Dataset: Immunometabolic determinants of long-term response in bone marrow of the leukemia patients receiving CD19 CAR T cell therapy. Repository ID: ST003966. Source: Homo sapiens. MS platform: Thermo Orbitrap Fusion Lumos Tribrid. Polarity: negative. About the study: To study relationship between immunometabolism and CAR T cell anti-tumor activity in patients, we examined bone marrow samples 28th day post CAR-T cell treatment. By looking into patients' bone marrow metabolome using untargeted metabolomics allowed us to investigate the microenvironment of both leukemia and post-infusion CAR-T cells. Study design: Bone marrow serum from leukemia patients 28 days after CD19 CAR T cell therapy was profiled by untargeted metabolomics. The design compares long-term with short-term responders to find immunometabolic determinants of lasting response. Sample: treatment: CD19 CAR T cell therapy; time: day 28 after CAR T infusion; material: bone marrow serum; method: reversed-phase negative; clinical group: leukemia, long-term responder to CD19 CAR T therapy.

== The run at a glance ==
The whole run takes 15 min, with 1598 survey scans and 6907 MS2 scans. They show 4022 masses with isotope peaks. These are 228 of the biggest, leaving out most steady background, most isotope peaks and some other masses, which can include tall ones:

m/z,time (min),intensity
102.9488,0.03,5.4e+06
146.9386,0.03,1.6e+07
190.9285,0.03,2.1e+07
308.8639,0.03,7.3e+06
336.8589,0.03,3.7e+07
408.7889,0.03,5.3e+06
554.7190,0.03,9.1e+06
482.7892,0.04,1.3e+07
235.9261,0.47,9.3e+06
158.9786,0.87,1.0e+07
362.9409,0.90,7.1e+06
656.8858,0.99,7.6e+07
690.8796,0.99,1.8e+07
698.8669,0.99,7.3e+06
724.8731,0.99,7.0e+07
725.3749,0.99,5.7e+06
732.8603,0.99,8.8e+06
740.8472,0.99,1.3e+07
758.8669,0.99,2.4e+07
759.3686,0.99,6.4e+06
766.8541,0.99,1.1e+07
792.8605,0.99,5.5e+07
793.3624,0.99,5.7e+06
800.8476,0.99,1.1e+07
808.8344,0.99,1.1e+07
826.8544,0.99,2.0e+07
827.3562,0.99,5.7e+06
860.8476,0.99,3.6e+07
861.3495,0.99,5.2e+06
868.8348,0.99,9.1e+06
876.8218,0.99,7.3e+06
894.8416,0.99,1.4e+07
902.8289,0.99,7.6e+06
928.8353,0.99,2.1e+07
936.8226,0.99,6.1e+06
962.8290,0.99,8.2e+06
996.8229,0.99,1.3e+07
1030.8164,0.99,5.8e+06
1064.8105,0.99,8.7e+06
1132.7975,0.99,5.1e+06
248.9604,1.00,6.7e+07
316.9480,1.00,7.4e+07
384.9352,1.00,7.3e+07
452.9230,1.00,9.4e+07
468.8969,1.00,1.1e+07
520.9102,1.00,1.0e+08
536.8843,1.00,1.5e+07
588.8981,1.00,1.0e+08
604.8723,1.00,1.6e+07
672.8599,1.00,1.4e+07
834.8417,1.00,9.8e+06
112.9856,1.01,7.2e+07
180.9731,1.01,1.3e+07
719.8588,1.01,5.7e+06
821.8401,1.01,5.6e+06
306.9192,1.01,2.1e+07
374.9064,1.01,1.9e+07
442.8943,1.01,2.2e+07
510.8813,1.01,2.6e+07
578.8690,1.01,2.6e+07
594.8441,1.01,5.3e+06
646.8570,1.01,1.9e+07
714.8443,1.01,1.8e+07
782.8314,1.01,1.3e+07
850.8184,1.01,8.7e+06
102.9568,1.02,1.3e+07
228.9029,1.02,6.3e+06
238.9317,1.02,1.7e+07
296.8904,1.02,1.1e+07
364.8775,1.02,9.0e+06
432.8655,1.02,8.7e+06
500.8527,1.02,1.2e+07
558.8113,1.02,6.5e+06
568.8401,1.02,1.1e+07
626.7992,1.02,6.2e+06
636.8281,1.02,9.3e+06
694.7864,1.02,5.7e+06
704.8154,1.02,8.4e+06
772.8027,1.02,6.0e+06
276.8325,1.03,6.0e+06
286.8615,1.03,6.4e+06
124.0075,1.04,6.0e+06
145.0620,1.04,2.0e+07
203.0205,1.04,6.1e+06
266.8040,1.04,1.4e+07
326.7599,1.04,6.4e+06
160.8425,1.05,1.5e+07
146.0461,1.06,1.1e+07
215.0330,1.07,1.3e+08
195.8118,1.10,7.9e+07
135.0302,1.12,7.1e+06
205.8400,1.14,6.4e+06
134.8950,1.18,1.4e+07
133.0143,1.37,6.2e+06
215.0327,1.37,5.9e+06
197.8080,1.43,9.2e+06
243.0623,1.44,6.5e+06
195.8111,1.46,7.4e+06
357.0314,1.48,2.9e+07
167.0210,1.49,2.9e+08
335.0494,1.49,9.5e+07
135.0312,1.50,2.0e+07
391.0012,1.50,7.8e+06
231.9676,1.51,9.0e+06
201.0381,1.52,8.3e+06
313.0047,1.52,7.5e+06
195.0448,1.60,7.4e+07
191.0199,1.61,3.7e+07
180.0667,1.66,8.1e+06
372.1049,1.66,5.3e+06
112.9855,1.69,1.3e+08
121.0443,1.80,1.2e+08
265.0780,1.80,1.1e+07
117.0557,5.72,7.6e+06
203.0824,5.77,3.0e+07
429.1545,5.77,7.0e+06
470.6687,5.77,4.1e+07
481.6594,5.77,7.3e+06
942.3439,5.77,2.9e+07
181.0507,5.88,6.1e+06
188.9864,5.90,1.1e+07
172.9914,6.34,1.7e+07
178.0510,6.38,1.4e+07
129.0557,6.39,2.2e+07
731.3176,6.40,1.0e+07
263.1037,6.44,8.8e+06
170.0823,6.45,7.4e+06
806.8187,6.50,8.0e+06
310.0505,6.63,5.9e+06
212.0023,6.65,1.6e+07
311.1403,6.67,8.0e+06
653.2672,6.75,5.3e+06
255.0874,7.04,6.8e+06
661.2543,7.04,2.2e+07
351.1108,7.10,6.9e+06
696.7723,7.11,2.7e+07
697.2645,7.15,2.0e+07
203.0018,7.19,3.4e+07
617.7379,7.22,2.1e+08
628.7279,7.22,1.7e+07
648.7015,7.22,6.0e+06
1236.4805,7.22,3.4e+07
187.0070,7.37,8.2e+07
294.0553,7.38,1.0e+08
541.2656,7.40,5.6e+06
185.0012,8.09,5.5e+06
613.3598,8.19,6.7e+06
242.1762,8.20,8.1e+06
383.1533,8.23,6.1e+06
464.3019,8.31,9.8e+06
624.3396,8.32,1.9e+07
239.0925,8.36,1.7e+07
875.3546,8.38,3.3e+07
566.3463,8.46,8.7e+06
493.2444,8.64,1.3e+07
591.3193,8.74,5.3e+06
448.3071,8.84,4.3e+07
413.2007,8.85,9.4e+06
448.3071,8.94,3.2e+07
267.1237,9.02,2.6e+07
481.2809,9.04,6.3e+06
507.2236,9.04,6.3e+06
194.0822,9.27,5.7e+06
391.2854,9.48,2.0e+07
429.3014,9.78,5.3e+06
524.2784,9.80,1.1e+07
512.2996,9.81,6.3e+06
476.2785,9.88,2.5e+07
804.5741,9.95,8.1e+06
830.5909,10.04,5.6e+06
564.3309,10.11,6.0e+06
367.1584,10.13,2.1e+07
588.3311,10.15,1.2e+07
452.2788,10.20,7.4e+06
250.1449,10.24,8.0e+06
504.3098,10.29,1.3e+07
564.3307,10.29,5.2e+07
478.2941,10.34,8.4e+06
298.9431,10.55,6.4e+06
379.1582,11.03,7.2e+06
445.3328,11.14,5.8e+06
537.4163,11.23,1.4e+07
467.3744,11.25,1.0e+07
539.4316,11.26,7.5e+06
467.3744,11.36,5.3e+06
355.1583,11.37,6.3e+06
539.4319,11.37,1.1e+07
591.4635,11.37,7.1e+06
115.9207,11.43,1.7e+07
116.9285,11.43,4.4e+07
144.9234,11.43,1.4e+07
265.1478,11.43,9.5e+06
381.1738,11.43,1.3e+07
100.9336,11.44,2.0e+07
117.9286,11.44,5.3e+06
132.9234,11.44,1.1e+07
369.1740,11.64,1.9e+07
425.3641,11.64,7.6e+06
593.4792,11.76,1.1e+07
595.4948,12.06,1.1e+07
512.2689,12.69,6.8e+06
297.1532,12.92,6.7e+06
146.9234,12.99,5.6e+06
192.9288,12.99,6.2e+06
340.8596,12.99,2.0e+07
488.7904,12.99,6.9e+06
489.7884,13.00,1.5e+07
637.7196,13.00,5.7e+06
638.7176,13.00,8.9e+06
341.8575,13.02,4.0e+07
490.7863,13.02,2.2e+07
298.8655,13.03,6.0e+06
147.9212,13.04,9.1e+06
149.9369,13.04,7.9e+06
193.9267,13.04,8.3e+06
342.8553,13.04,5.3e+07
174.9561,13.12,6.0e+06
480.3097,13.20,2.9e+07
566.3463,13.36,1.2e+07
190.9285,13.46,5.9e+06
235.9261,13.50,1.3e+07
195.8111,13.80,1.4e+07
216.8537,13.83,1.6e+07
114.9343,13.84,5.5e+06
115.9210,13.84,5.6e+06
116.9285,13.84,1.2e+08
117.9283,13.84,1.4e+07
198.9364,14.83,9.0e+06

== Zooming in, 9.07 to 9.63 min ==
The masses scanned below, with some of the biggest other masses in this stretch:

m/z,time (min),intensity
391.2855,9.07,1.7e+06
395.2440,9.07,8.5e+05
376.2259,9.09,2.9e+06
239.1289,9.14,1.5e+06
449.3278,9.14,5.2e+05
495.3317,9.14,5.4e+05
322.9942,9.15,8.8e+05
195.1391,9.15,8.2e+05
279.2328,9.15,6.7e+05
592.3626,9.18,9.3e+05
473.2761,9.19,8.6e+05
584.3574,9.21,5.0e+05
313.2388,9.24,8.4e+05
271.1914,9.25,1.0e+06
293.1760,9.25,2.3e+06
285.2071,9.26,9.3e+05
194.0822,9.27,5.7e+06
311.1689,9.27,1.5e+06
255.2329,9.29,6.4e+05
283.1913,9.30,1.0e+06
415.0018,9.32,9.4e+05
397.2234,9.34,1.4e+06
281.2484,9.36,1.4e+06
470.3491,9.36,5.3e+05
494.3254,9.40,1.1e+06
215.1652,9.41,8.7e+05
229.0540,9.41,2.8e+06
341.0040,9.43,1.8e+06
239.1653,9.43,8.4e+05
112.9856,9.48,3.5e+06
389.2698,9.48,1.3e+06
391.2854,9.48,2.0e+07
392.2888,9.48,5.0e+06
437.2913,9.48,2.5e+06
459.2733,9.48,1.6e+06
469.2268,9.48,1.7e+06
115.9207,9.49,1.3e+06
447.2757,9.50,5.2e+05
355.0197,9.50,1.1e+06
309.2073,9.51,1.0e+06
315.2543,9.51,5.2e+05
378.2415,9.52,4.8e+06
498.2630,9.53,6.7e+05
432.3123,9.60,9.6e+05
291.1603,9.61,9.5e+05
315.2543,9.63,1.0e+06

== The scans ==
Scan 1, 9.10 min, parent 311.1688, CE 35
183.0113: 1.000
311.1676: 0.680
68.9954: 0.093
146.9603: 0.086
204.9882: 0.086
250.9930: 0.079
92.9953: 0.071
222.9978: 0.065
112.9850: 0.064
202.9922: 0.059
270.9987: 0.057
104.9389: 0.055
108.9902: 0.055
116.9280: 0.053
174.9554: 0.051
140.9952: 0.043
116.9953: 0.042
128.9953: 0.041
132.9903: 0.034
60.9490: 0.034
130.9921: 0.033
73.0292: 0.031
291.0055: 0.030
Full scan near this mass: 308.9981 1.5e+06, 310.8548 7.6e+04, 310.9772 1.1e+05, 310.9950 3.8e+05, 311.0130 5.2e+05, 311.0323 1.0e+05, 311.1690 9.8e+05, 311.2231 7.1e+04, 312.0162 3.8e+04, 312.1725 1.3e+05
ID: C17H27O3S-; most likely C17H28O3S as [M-H]-. No structure assigned. (p = 0.75) The spectrum may be mixed.
Ranked candidates for C17H28O3S [M-H]-: 4-undecan-3-ylbenzenesulfonic acid, CCCCCCCCC(CC)c1ccc(S(=O)(=O)O)cc1: 14%; C11-LAS, CCCCCCC(CCCC)c1ccc(S(=O)(=O)O)cc1: 13%; none of these: 73%
Assigned peaks: 311.1676 = precursor; 183.0113 = C8H7O3S- (loss of C9H20)

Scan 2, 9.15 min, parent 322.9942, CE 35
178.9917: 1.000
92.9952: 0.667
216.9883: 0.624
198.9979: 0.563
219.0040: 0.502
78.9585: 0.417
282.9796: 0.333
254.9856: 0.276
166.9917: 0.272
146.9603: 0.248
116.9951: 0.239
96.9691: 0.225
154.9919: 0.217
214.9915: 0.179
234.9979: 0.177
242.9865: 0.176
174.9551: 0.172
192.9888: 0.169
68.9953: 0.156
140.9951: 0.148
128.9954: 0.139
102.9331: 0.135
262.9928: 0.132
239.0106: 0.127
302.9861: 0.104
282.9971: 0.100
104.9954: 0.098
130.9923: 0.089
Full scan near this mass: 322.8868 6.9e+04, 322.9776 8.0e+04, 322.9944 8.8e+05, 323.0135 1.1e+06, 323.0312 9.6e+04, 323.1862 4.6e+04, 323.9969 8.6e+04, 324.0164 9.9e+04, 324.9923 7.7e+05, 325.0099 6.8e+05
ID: Unassigned. The spectrum may be mixed.

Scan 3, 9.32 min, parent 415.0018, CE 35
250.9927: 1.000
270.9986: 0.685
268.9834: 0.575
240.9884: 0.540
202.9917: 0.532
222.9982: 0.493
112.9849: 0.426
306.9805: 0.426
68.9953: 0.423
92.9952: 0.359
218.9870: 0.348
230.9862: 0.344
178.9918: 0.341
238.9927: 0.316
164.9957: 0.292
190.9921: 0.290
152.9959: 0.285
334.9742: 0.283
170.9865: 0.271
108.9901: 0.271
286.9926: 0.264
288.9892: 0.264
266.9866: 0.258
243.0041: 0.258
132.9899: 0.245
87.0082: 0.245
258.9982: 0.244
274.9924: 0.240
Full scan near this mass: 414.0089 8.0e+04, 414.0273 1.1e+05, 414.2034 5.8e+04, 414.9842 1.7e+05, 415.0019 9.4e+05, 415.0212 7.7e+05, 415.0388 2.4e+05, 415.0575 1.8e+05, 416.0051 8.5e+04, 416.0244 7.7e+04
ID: No annotation. The spectrum may be mixed.

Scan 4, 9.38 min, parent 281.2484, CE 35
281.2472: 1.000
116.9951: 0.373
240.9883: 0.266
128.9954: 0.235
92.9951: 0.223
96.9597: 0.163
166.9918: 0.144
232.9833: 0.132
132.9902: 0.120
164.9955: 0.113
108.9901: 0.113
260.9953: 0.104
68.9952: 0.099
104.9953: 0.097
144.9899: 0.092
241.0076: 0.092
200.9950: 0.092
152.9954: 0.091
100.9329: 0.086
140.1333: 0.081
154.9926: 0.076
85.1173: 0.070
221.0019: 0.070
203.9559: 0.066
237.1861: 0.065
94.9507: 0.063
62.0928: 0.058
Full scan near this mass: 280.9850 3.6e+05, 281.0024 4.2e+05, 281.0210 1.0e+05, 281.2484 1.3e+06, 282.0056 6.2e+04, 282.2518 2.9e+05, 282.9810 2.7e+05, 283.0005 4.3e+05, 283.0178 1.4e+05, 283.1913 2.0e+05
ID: Ion formula probably C18H33O2-. A better scan would help confirm this. Much of the strong signal is not assigned to this ion.

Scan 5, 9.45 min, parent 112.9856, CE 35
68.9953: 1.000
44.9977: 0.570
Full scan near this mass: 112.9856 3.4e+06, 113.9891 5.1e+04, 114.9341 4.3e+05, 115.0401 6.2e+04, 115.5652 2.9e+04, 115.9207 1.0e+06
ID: Likely Trifluoroacetic acid, O=C(O)C(F)(F)F (C2HF3O2, [M-H]-). (p = 0.81).
Ranked candidates for C2HF3O2 [M-H]-: Trifluoroacetic acid, O=C(O)C(F)(F)F: 81%; none of these: 19%
Assigned peaks: 68.9953 = CF3- (loss of CO2)

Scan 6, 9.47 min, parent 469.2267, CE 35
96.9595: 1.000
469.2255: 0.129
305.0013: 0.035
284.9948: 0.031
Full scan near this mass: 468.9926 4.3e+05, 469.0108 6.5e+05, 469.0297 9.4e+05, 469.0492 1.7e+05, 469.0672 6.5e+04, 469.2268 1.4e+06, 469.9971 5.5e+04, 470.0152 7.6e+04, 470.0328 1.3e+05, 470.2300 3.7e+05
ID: Ion formula probably C24H37O7S-. (p = 0.51) The spectrum may be mixed.
Assigned peaks: 469.2255 = precursor; 96.9595 = HO4S-

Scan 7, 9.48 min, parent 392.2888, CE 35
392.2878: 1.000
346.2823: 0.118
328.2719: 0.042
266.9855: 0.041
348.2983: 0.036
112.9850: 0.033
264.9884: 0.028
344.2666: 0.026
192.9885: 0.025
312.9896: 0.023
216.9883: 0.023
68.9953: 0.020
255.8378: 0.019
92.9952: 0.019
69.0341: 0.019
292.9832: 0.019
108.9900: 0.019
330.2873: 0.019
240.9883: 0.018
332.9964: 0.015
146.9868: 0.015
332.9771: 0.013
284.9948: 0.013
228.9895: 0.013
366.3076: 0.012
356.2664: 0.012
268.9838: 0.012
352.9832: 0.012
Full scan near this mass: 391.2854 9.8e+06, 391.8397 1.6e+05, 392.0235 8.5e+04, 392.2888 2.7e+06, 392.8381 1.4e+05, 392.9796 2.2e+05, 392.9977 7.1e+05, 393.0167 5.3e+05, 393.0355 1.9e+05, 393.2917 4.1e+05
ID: Composition C24H39O4-; not identified further. The selected precursor is its M+1 isotope peak.

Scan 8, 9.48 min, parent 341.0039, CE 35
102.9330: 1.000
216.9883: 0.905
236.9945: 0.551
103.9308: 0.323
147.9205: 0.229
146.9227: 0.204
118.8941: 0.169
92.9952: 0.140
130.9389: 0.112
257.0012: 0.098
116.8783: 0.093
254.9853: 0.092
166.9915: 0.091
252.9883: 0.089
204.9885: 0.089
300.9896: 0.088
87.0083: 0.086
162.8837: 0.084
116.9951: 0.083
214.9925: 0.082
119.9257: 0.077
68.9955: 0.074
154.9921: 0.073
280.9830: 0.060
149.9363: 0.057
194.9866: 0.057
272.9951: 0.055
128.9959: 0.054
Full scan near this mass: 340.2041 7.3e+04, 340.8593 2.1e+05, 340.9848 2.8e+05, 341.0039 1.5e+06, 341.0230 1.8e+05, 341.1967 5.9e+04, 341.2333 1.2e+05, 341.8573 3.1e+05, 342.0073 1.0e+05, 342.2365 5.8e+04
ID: Reads as nickel adduct ion (NiC10H11N4O6-). (p = 0.56)

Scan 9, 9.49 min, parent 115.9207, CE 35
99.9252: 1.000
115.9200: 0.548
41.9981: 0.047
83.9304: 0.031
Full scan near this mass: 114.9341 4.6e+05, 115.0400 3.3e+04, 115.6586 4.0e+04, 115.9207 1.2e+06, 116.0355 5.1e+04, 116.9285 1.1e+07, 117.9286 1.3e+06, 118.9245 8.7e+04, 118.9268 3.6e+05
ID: Likely inorganic or metal-containing ion. A better scan would help confirm this. (p = 0.78)

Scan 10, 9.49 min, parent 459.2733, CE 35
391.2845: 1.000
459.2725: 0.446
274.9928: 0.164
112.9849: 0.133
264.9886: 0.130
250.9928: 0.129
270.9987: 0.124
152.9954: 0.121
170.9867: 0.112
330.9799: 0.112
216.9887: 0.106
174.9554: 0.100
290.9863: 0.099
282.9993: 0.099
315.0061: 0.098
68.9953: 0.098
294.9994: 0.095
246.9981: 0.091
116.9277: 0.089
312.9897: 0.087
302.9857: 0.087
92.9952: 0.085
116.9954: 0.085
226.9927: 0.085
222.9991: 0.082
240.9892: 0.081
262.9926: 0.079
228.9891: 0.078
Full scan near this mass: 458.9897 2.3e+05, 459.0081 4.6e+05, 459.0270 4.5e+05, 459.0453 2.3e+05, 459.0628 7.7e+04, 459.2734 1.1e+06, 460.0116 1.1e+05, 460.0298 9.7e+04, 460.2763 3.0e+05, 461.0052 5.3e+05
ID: Ion formula probably C25H40NaO6-. This ion alone may not settle the call. The spectrum may be mixed.

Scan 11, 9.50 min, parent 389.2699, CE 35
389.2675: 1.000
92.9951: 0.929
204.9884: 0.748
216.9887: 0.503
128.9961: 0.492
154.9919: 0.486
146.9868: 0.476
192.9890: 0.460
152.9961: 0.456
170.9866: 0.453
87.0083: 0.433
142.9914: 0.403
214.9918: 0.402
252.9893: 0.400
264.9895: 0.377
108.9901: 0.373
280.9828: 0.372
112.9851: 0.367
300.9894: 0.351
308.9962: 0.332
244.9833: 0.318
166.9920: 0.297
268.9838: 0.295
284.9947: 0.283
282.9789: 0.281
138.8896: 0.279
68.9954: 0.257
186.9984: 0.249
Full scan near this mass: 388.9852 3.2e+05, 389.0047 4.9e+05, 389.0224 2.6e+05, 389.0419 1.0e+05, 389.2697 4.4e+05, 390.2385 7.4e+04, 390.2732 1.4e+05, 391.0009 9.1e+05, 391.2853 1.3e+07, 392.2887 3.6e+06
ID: Ion formula probably C24H37O4-. Much of the strong signal is not assigned to this ion. The spectrum may be mixed.

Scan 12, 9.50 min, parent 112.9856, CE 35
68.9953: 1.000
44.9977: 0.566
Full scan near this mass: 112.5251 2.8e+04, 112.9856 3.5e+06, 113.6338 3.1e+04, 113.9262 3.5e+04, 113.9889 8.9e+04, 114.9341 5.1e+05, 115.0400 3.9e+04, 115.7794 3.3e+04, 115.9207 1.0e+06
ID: Likely Trifluoroacetic acid, O=C(O)C(F)(F)F (C2HF3O2, [M-H]-). (p = 0.81). Class: Carboxylic acids and derivatives.
Ranked candidates for C2HF3O2 [M-H]-: Trifluoroacetic acid, O=C(O)C(F)(F)F: 81%; none of these: 19%
Assigned peaks: 68.9953 = CF3- (loss of CO2)

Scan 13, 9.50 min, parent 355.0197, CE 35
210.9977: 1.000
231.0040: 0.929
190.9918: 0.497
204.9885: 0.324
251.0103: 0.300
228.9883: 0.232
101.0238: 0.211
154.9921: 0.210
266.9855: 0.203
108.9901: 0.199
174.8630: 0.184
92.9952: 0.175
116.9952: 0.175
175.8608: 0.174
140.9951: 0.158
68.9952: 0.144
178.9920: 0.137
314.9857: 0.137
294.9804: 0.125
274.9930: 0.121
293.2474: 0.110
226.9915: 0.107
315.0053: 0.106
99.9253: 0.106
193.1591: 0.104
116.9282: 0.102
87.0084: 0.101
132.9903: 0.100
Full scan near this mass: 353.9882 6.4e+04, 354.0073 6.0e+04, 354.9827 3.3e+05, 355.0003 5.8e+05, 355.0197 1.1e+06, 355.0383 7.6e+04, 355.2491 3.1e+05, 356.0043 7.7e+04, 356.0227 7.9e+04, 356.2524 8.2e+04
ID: No confident match or formula. The spectrum may be mixed.

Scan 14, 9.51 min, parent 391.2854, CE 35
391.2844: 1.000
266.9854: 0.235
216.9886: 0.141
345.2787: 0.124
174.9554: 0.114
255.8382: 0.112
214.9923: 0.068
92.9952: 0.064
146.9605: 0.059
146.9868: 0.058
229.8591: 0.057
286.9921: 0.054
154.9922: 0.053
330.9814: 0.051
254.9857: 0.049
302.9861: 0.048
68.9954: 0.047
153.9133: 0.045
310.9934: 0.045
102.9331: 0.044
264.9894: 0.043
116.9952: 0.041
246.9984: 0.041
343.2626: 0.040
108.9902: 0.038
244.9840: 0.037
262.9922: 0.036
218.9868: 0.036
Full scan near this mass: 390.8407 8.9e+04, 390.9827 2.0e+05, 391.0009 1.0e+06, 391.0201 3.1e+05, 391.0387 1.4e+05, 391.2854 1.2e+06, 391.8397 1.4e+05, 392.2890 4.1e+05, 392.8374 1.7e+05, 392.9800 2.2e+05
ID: Ion formula probably C24H39O4-. The spectrum may be mixed.

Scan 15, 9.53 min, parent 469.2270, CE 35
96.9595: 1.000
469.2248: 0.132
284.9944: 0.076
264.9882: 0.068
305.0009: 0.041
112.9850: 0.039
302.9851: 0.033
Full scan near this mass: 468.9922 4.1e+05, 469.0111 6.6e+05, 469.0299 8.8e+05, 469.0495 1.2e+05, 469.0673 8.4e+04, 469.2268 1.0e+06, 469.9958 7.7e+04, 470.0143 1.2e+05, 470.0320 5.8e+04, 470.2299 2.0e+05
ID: Ion formula probably C24H37O7S-. (p = 0.51) The spectrum may be mixed.
Assigned peaks: 469.2248 = precursor; 96.9595 = HO4S-

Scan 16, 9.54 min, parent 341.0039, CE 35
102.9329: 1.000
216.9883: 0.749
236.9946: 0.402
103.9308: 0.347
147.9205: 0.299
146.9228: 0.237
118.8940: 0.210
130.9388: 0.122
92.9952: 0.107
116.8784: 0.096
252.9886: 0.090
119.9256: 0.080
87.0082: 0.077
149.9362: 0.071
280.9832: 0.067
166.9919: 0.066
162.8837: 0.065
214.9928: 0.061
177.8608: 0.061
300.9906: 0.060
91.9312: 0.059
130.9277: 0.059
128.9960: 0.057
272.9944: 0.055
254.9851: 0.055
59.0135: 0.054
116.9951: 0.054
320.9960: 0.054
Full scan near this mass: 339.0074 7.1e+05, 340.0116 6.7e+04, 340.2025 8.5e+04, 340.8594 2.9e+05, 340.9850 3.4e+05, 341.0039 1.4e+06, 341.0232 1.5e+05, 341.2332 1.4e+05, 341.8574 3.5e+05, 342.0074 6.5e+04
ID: Reads as nickel adduct ion (NiC10H11N4O6-). (p = 0.56)

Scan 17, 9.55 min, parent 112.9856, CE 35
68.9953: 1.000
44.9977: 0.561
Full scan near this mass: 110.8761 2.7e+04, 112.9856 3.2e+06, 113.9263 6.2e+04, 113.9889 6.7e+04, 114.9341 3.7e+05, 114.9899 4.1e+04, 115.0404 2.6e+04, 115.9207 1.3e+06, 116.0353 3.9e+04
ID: Likely Trifluoroacetic acid, O=C(O)C(F)(F)F (C2HF3O2, [M-H]-). (p = 0.81). Class: Carboxylic acids and derivatives.
Ranked candidates for C2HF3O2 [M-H]-: Trifluoroacetic acid, O=C(O)C(F)(F)F: 81%; none of these: 19%
Assigned peaks: 68.9953 = CF3- (loss of CO2)

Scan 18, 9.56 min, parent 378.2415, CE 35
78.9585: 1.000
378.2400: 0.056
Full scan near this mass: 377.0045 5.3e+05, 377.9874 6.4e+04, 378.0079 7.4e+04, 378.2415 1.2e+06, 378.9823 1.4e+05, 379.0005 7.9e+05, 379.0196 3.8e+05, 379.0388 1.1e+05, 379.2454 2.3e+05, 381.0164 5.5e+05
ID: Likely the lipid SPBP 18:1;O2 (C18H38NO5P, [M-H]-). (p = 0.76).
Assigned peaks: 378.2400 = precursor; 78.9585 = O3P-

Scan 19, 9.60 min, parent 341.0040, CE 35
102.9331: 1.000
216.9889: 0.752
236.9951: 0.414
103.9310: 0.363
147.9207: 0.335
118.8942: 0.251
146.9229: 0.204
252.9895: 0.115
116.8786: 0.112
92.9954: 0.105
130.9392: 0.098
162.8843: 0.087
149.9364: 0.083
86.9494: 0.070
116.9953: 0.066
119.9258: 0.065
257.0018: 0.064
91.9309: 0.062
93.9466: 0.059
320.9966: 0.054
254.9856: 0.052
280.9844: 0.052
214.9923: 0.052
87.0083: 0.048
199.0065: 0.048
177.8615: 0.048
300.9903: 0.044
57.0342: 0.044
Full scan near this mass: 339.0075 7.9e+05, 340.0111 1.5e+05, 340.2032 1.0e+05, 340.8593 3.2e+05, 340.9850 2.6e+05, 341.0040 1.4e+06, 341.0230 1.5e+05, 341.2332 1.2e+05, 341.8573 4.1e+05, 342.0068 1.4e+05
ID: Reads as nickel adduct ion (NiC10H11N4O6-). (p = 0.56)

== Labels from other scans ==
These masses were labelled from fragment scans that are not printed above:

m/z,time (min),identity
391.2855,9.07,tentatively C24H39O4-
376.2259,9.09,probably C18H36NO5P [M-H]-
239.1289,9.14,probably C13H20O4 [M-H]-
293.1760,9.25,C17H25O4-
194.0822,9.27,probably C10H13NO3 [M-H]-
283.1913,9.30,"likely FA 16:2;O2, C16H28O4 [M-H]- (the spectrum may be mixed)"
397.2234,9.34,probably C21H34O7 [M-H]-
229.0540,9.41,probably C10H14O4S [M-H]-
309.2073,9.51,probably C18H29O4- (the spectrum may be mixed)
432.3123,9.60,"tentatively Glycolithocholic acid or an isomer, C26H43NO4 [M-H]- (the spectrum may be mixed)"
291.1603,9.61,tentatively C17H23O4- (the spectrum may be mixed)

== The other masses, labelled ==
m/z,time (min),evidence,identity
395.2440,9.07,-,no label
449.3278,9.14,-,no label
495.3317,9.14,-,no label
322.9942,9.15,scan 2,no label
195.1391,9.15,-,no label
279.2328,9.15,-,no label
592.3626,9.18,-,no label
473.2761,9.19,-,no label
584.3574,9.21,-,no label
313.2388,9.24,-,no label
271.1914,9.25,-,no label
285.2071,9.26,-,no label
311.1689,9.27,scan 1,probably C17H28O3S [M-H]- (the spectrum may be mixed)
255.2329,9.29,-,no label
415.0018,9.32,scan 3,no label
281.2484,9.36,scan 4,tentatively C18H33O2- (the spectrum may be mixed)
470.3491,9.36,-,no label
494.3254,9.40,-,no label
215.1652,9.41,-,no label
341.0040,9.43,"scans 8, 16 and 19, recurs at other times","probably a nickel adduct ion (perhaps background, or a peak's tail)"
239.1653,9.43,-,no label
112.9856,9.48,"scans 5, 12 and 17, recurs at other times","likely Trifluoroacetic acid, C2HF3O2 [M-H]-, usually a lab contaminant (perhaps background, or a peak's tail)"
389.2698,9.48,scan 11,tentatively C24H37O4- (the spectrum may be mixed)
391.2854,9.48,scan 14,"tentatively C24H39O4- (the spectrum may be mixed), which with 437.2913 and 459.2733 fits [M-H]- of C24H40O4"
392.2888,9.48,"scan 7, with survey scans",probably an isotope peak of 391.2854
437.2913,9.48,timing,probably [M+HCOO]- of the molecule that gives 391.2854 (tentatively C24H40O4)
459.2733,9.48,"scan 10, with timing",probably [M-H+HCOONa]- of the molecule that gives 391.2854 (tentatively C24H40O4)
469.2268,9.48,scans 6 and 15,tentatively C24H37O7S- (the spectrum may be mixed)
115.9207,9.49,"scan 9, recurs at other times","probably an inorganic or metal-containing ion (perhaps background, or a peak's tail)"
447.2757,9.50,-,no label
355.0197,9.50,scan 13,no label
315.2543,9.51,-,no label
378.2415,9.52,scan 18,"likely SPBP 18:1;O2, C18H38NO5P [M-H]-"
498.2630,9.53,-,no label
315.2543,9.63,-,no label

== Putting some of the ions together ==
- At 9.48 min, 3 masses probably come from one molecule, C24H40O4: 391.2854 [M-H]-, 437.2913 [M+HCOO]- and 459.2733 [M-H+HCOONa]-.